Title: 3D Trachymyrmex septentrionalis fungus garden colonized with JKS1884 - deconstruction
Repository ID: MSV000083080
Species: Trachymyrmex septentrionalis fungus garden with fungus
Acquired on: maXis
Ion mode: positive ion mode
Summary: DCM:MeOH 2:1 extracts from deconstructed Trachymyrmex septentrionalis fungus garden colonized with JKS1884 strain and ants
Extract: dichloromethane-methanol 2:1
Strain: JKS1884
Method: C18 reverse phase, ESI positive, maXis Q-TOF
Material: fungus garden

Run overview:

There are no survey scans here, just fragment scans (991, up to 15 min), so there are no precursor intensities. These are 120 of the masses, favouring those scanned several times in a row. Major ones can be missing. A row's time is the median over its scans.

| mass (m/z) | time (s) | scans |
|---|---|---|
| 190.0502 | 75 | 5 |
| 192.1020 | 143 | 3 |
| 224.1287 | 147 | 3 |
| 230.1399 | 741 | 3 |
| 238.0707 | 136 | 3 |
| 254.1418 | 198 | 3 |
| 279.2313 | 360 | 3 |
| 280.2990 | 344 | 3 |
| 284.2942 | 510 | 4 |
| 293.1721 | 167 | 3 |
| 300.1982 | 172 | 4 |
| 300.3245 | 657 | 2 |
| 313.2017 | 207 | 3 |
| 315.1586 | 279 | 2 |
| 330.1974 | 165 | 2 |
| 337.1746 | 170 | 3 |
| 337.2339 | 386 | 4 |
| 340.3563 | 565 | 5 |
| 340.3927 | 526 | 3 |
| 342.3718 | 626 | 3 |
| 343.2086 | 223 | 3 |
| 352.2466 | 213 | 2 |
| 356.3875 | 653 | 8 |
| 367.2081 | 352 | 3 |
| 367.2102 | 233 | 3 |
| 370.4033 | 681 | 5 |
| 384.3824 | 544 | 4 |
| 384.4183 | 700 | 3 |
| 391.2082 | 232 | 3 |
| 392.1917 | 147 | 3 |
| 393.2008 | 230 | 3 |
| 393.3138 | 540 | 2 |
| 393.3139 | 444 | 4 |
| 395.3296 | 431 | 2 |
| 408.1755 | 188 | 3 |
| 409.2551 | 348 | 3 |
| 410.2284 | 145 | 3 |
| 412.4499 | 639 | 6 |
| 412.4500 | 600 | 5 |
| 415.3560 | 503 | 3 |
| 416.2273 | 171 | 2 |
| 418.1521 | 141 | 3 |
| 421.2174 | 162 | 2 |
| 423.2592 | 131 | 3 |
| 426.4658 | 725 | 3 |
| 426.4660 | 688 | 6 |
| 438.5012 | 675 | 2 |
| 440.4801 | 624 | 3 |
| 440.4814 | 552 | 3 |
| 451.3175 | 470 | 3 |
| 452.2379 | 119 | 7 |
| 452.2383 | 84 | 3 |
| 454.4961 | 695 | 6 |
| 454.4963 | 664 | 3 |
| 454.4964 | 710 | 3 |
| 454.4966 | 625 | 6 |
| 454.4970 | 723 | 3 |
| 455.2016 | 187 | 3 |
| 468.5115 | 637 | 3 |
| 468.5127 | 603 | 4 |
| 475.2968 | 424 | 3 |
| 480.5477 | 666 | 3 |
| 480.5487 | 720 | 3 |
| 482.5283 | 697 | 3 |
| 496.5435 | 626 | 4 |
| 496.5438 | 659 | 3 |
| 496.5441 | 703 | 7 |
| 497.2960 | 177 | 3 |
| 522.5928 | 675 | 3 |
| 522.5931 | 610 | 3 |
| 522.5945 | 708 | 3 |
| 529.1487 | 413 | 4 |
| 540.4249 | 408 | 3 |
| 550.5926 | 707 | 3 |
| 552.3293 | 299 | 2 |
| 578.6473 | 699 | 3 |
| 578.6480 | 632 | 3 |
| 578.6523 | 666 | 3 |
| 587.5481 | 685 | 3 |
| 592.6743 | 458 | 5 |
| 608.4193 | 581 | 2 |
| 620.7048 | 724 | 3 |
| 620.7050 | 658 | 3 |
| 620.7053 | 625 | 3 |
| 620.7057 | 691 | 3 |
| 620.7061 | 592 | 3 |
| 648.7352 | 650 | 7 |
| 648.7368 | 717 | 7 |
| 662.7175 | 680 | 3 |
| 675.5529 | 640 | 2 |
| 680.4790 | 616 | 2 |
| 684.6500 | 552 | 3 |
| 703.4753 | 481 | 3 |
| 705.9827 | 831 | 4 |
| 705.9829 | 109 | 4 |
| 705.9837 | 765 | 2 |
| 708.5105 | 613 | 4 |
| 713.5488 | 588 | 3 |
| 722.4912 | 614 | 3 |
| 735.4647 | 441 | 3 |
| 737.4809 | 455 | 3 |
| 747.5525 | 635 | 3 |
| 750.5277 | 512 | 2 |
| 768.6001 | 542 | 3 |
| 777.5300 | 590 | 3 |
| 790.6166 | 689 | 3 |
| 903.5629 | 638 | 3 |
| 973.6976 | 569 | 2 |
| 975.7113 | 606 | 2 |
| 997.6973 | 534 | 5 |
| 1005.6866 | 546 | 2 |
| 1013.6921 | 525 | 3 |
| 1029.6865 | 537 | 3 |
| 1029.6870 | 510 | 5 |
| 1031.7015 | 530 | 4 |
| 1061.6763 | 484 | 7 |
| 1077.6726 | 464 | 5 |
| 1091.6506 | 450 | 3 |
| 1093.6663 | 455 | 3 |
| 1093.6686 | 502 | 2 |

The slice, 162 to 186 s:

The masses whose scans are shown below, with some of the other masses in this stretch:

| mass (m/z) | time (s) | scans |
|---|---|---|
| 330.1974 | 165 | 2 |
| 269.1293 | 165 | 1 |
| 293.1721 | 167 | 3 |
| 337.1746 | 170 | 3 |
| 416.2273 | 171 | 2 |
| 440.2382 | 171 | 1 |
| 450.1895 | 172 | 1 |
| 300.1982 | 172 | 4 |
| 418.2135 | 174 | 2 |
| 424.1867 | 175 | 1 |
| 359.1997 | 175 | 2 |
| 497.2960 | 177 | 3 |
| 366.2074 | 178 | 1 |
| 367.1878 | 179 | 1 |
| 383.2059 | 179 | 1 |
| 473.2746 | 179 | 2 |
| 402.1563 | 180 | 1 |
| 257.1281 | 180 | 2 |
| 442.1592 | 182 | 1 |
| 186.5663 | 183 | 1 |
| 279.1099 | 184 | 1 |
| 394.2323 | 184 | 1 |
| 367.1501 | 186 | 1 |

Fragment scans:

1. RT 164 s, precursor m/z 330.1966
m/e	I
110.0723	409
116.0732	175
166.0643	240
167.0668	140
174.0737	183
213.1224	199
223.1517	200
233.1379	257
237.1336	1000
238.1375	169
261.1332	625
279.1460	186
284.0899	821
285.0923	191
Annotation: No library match. No confident formula.

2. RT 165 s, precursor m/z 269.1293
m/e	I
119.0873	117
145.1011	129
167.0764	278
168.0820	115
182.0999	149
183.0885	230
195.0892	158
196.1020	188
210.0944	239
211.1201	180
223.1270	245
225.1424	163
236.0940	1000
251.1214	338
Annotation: Ion formula probably C16H17N2O2+. A better scan would help confirm this.

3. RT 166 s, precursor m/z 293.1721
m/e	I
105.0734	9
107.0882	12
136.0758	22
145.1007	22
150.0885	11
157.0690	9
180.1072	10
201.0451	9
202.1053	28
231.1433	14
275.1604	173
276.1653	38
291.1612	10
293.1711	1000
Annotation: The ion is C15H26NaO4+. A better scan would help confirm this.

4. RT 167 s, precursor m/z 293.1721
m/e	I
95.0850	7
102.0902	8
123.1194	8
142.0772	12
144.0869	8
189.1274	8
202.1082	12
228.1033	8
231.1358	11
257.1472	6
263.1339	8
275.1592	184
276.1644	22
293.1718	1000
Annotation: The ion is C15H26NaO4+. A better scan would help confirm this.

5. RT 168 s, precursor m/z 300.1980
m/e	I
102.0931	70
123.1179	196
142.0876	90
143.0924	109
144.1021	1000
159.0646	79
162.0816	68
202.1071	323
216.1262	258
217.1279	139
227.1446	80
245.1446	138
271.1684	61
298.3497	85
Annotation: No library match. No confident formula. Small ions: 123.1179 C9H15+.

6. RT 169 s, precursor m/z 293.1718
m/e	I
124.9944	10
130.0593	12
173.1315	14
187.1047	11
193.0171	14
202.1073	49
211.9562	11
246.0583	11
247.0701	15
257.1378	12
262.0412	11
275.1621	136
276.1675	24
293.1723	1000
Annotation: Ion formula probably C15H26NaO4+. Confidence 0.59.
Peak formulas, by exact mass: 293.1723 precursor; 275.1621 C15H24NaO3+ (loss of H2O)

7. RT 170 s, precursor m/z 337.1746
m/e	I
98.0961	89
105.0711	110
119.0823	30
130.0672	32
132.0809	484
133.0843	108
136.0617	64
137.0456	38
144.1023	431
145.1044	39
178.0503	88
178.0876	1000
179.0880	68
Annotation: C17H25N2O5+; most likely C17H24N2O5 as [M+H]+. No structure assigned. Confidence 0.97. Class: Carboxylic acids and derivatives.
Peak formulas, by exact mass: 178.0876 C10H12NO2+; 178.0503 C9H8NO3+; 144.1023 C7H14NO2+; 132.0809 C9H10N+; 105.0711 C8H9+; 98.0961 C6H12N+
Candidates for C17H24N2O5 [M+H]+, with the chance of each: CC(C)CC(NC(=O)C(Cc1ccccc1)NCC(=O)O)C(=O)O: 0.49; CC(C)CC(NC(=O)CNC(Cc1ccccc1)C(=O)O)C(=O)O (in silico): 0.05; not listed: 0.46

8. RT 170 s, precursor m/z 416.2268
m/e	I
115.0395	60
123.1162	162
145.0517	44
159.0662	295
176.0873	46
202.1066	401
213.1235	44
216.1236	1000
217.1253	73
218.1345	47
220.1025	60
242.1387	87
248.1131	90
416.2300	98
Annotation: C20H34NO8+; most likely C20H33NO8 as [M+H]+. No structure assigned. Confidence 0.94.
Peak formulas, by exact mass: 416.2300 precursor; 248.1131 C10H18NO6+; 242.1387 C12H20NO4+; 216.1236 C10H18NO4+; 159.0662 C7H11O4+; 123.1162 C9H15+; 115.0395 C5H7O3+
Candidates for C20H33NO8 [M+H]+, with the chance of each: COC(=O)CCC(=O)OCCN1C(C)(C)CC(OC(=O)CCC(=O)O)CC1(C)C (in silico): 0.17; not listed: 0.83

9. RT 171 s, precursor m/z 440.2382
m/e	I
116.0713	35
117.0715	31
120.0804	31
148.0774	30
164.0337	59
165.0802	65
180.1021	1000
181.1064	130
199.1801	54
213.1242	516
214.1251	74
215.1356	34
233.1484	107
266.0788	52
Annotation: C21H34N3O7+; most likely C21H33N3O7 as [M+H]+. No structure assigned. Confidence 0.83. Class: Carboxylic acids and derivatives.
Peak formulas, by exact mass: 213.1242 C10H17N2O3+; 199.1801 C11H23N2O+; 180.1021 C10H14NO2+; 164.0337 C8H6NO3+

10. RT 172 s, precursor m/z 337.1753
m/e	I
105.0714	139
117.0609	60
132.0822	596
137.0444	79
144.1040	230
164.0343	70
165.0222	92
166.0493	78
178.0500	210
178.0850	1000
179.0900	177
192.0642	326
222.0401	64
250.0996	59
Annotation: Ion formula probably C17H25N2O5+. A better scan would help confirm this.

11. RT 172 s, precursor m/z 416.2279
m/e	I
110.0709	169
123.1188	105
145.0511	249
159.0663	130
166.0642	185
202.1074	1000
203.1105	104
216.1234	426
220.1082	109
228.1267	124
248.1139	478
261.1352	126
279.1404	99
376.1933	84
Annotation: C20H34NO8+; most likely C20H33NO8 as [M+H]+. No structure assigned. A better scan would help confirm this. Confidence 0.92.
Peak formulas, by exact mass: 261.1352 C12H21O6+; 248.1139 C10H18NO6+; 216.1234 C10H18NO4+; 202.1074 C9H16NO4+; 159.0663 C7H11O4+
Candidates for C20H33NO8 [M+H]+, with the chance of each: COC(=O)CCC(=O)OCCN1C(C)(C)CC(OC(=O)CCC(=O)O)CC1(C)C (in silico): 0.16; not listed: 0.84

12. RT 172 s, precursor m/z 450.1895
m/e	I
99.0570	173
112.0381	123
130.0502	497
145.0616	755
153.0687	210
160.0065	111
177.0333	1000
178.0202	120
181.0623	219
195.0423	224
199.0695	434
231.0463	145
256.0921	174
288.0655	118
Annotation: C18H32N3O8S+; most likely C18H31N3O8S as [M+H]+. No structure assigned. Confidence 0.96. Class: Carboxylic acids and derivatives.
Peak formulas, by exact mass: 288.0655 C10H14N3O5S+; 231.0463 C11H9N3OS+•; 178.0202 C8H6N2OS+•; 160.0065 C5H6NO3S+; 153.0687 C4H13N2O2S+; 145.0616 C5H9N2O3+; 130.0502 C5H8NO3+

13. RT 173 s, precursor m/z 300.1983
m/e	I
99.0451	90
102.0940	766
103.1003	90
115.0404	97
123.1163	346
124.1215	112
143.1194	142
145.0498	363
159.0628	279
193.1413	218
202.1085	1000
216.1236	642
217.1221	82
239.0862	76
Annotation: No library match. No confident formula. Small ions: 123.1163 C9H15+, 99.0451 C5H7O2+.

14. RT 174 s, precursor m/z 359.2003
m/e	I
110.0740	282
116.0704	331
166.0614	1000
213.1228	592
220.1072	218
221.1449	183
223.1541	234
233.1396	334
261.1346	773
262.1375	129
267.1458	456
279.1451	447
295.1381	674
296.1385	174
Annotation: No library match. No confident formula. Small ions: 116.0704 C5H10NO2+.

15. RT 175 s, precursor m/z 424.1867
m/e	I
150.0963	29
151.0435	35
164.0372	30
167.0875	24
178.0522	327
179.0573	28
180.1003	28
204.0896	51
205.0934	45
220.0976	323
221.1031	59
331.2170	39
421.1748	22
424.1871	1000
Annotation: C23H26N3O5+; most likely C23H25N3O5 as [M+H]+. No structure assigned. Confidence 0.78.
Peak formulas, by exact mass: 220.0976 C12H14NO3+; 204.0896 C11H12N2O2+•

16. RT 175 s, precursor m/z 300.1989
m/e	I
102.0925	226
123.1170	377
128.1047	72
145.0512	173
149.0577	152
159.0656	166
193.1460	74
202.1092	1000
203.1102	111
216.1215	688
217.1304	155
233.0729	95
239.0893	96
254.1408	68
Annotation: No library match. No confident formula. Small ions: 123.1170 C9H15+.

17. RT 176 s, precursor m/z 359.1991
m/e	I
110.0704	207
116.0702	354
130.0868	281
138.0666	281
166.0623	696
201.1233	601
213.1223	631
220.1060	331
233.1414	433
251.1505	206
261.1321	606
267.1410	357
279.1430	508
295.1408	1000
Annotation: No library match. No confident formula. Small ions: 130.0868 C6H12NO2+, 116.0702 C5H10NO2+.

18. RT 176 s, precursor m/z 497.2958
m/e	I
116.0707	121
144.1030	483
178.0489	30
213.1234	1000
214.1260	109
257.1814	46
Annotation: Ion formula probably C24H41N4O7+. Confidence 0.83. Class: Polypeptides.
Peak formulas, by exact mass: 213.1234 C10H17N2O3+; 144.1030 C7H14NO2+; 116.0707 C5H10NO2+

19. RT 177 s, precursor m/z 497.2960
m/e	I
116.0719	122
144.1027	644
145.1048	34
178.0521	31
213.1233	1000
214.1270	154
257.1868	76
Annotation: Ion formula probably C24H41N4O7+. Confidence 0.83. Class: Polypeptides.
Peak formulas, by exact mass: 257.1868 C13H25N2O3+; 213.1233 C10H17N2O3+; 144.1027 C7H14NO2+

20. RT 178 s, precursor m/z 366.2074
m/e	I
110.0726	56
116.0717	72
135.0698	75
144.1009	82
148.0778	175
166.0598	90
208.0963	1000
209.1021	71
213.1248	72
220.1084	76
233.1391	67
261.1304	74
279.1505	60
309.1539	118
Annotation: Ion formula probably C23H28NO3+. A better scan would help confirm this. Confidence 0.76.
Peak formulas, by exact mass: 208.0963 C11H14NO3+; 116.0717 C5H10NO2+

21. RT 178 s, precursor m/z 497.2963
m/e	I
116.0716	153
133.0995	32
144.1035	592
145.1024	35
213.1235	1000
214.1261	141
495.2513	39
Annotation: C24H41N4O7+; most likely C24H40N4O7 as [M+H]+. No structure assigned. Confidence 0.82. Class: Polypeptides.
Peak formulas, by exact mass: 213.1235 C10H17N2O3+; 116.0716 C5H10NO2+

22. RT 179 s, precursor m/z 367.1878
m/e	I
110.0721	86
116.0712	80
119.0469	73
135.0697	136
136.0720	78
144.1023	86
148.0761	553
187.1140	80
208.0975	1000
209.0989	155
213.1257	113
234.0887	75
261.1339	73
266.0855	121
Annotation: C18H27N2O6+; most likely C18H26N2O6 as [M+H]+. No structure assigned. Confidence 0.85.
Peak formulas, by exact mass: 261.1339 C12H21O6+; 208.0975 C11H14NO3+; 148.0761 C9H10NO+; 144.1023 C7H14NO2+; 116.0712 C5H10NO2+

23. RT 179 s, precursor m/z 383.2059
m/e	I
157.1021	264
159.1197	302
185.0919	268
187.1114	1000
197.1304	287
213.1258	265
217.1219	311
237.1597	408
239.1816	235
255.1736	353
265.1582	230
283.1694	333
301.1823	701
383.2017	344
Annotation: C20H31O7+; most likely C20H30O7 as [M+H]+. No structure assigned.

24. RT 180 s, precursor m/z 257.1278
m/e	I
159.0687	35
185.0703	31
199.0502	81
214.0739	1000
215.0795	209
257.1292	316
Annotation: The ion is C15H17N2O2+. Confidence 1.00.
Peak formulas, by exact mass: 257.1292 precursor; 214.0739 C12H10N2O2+•; 199.0502 C11H7N2O2+ (loss of C4H10)

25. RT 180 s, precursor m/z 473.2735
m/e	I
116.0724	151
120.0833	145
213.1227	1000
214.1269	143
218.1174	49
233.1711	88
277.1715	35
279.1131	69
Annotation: C25H37N4O5+; most likely C25H36N4O5 as [M+H]+. No structure assigned. Confidence 0.93. Class: Polypeptides.
Peak formulas, by exact mass: 218.1174 C13H16NO2+; 213.1227 C10H17N2O3+
Candidates for C25H36N4O5 [M+H]+, with the chance of each: Ile-Phe-Pro-Pro, CCC(C)C(N)C(=O)NC(Cc1ccccc1)C(=O)N1CCCC1C(=O)N1CCCC1C(=O)O: 0.11; CCC(C)C(NC(=O)C(N)Cc1ccccc1)C(=O)N1CCCC1C(=O)N1CCCC1C(=O)O (in silico): 0.11; CC(C)CC(NC(=O)C(N)Cc1ccccc1)C(=O)N1CCCC1C(=O)N1CCCC1C(=O)O (in silico): 0.09; not listed: 0.69

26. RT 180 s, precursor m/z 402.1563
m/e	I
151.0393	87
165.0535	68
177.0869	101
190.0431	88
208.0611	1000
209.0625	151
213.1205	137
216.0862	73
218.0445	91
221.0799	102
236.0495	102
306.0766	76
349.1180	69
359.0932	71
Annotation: C18H28NO7S+; most likely C18H27NO7S as [M+H]+. No structure assigned. A better scan would help confirm this. Confidence 0.87.
Peak formulas, by exact mass: 236.0495 C12H12O3S+•; 218.0445 C11H8NO4+; 216.0862 C9H14NO5+; 208.0611 C10H10NO4+; 151.0393 C8H7O3+

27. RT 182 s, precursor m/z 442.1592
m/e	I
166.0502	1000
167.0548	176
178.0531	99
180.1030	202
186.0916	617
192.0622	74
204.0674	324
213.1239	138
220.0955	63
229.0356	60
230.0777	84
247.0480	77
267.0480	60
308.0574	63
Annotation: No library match. Tentative formulas, best first: C22H24N3O7+, score 0.16.

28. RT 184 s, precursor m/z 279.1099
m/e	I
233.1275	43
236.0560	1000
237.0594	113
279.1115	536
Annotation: C15H16N2NaO2+; most likely C15H16N2O2 as [M+Na]+. No structure assigned. This ion alone may not settle the call. Confidence 0.76.
Peak formulas, by exact mass: 279.1115 precursor; 236.0560 C12H9N2NaO2+•

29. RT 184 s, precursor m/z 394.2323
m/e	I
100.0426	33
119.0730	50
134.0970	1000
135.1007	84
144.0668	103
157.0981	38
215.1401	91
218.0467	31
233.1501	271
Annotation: Ion formula probably C20H32N3O5+. Confidence 0.58. Class: Carboxylic acids and derivatives.
Peak formulas, by exact mass: 233.1501 C10H21N2O4+; 215.1401 C10H19N2O3+; 134.0970 C9H12N+

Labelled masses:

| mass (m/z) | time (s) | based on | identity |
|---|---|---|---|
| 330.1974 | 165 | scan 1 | unassigned |
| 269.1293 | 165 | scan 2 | tentatively C16H17N2O2+ |
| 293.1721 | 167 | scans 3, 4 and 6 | probably C15H26NaO4+ |
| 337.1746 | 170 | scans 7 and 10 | probably C17H24N2O5 [M+H]+ |
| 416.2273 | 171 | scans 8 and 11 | probably C20H33NO8 [M+H]+ |
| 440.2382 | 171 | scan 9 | probably C21H33N3O7 [M+H]+ |
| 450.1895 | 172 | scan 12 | probably C18H31N3O8S [M+H]+ |
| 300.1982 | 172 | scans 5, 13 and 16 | unassigned |
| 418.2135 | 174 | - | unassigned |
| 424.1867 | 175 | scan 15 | probably C23H25N3O5 [M+H]+ |
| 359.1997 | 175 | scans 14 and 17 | unassigned |
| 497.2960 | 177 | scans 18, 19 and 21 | probably C24H40N4O7 [M+H]+ |
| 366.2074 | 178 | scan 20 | tentatively C23H28NO3+ |
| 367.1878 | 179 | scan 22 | probably C18H26N2O6 [M+H]+ |
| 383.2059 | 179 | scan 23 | probably C20H30O7 [M+H]+ |
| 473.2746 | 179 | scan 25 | probably C25H36N4O5 [M+H]+ |
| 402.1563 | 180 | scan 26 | probably C18H27NO7S [M+H]+ |
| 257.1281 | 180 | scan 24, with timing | probably [M+H]+ of the molecule that gives 279.1099 (C15H16N2O2) |
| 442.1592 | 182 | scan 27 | unassigned |
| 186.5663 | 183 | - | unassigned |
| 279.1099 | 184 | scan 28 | probably C15H16N2O2 [M+Na]+ |
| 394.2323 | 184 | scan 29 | tentatively C20H32N3O5+ |
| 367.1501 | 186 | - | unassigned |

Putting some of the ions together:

- At 184 s, 2 masses probably come from one molecule, C15H16N2O2: 279.1099 [M+Na]+ and 257.1281 [M+H]+.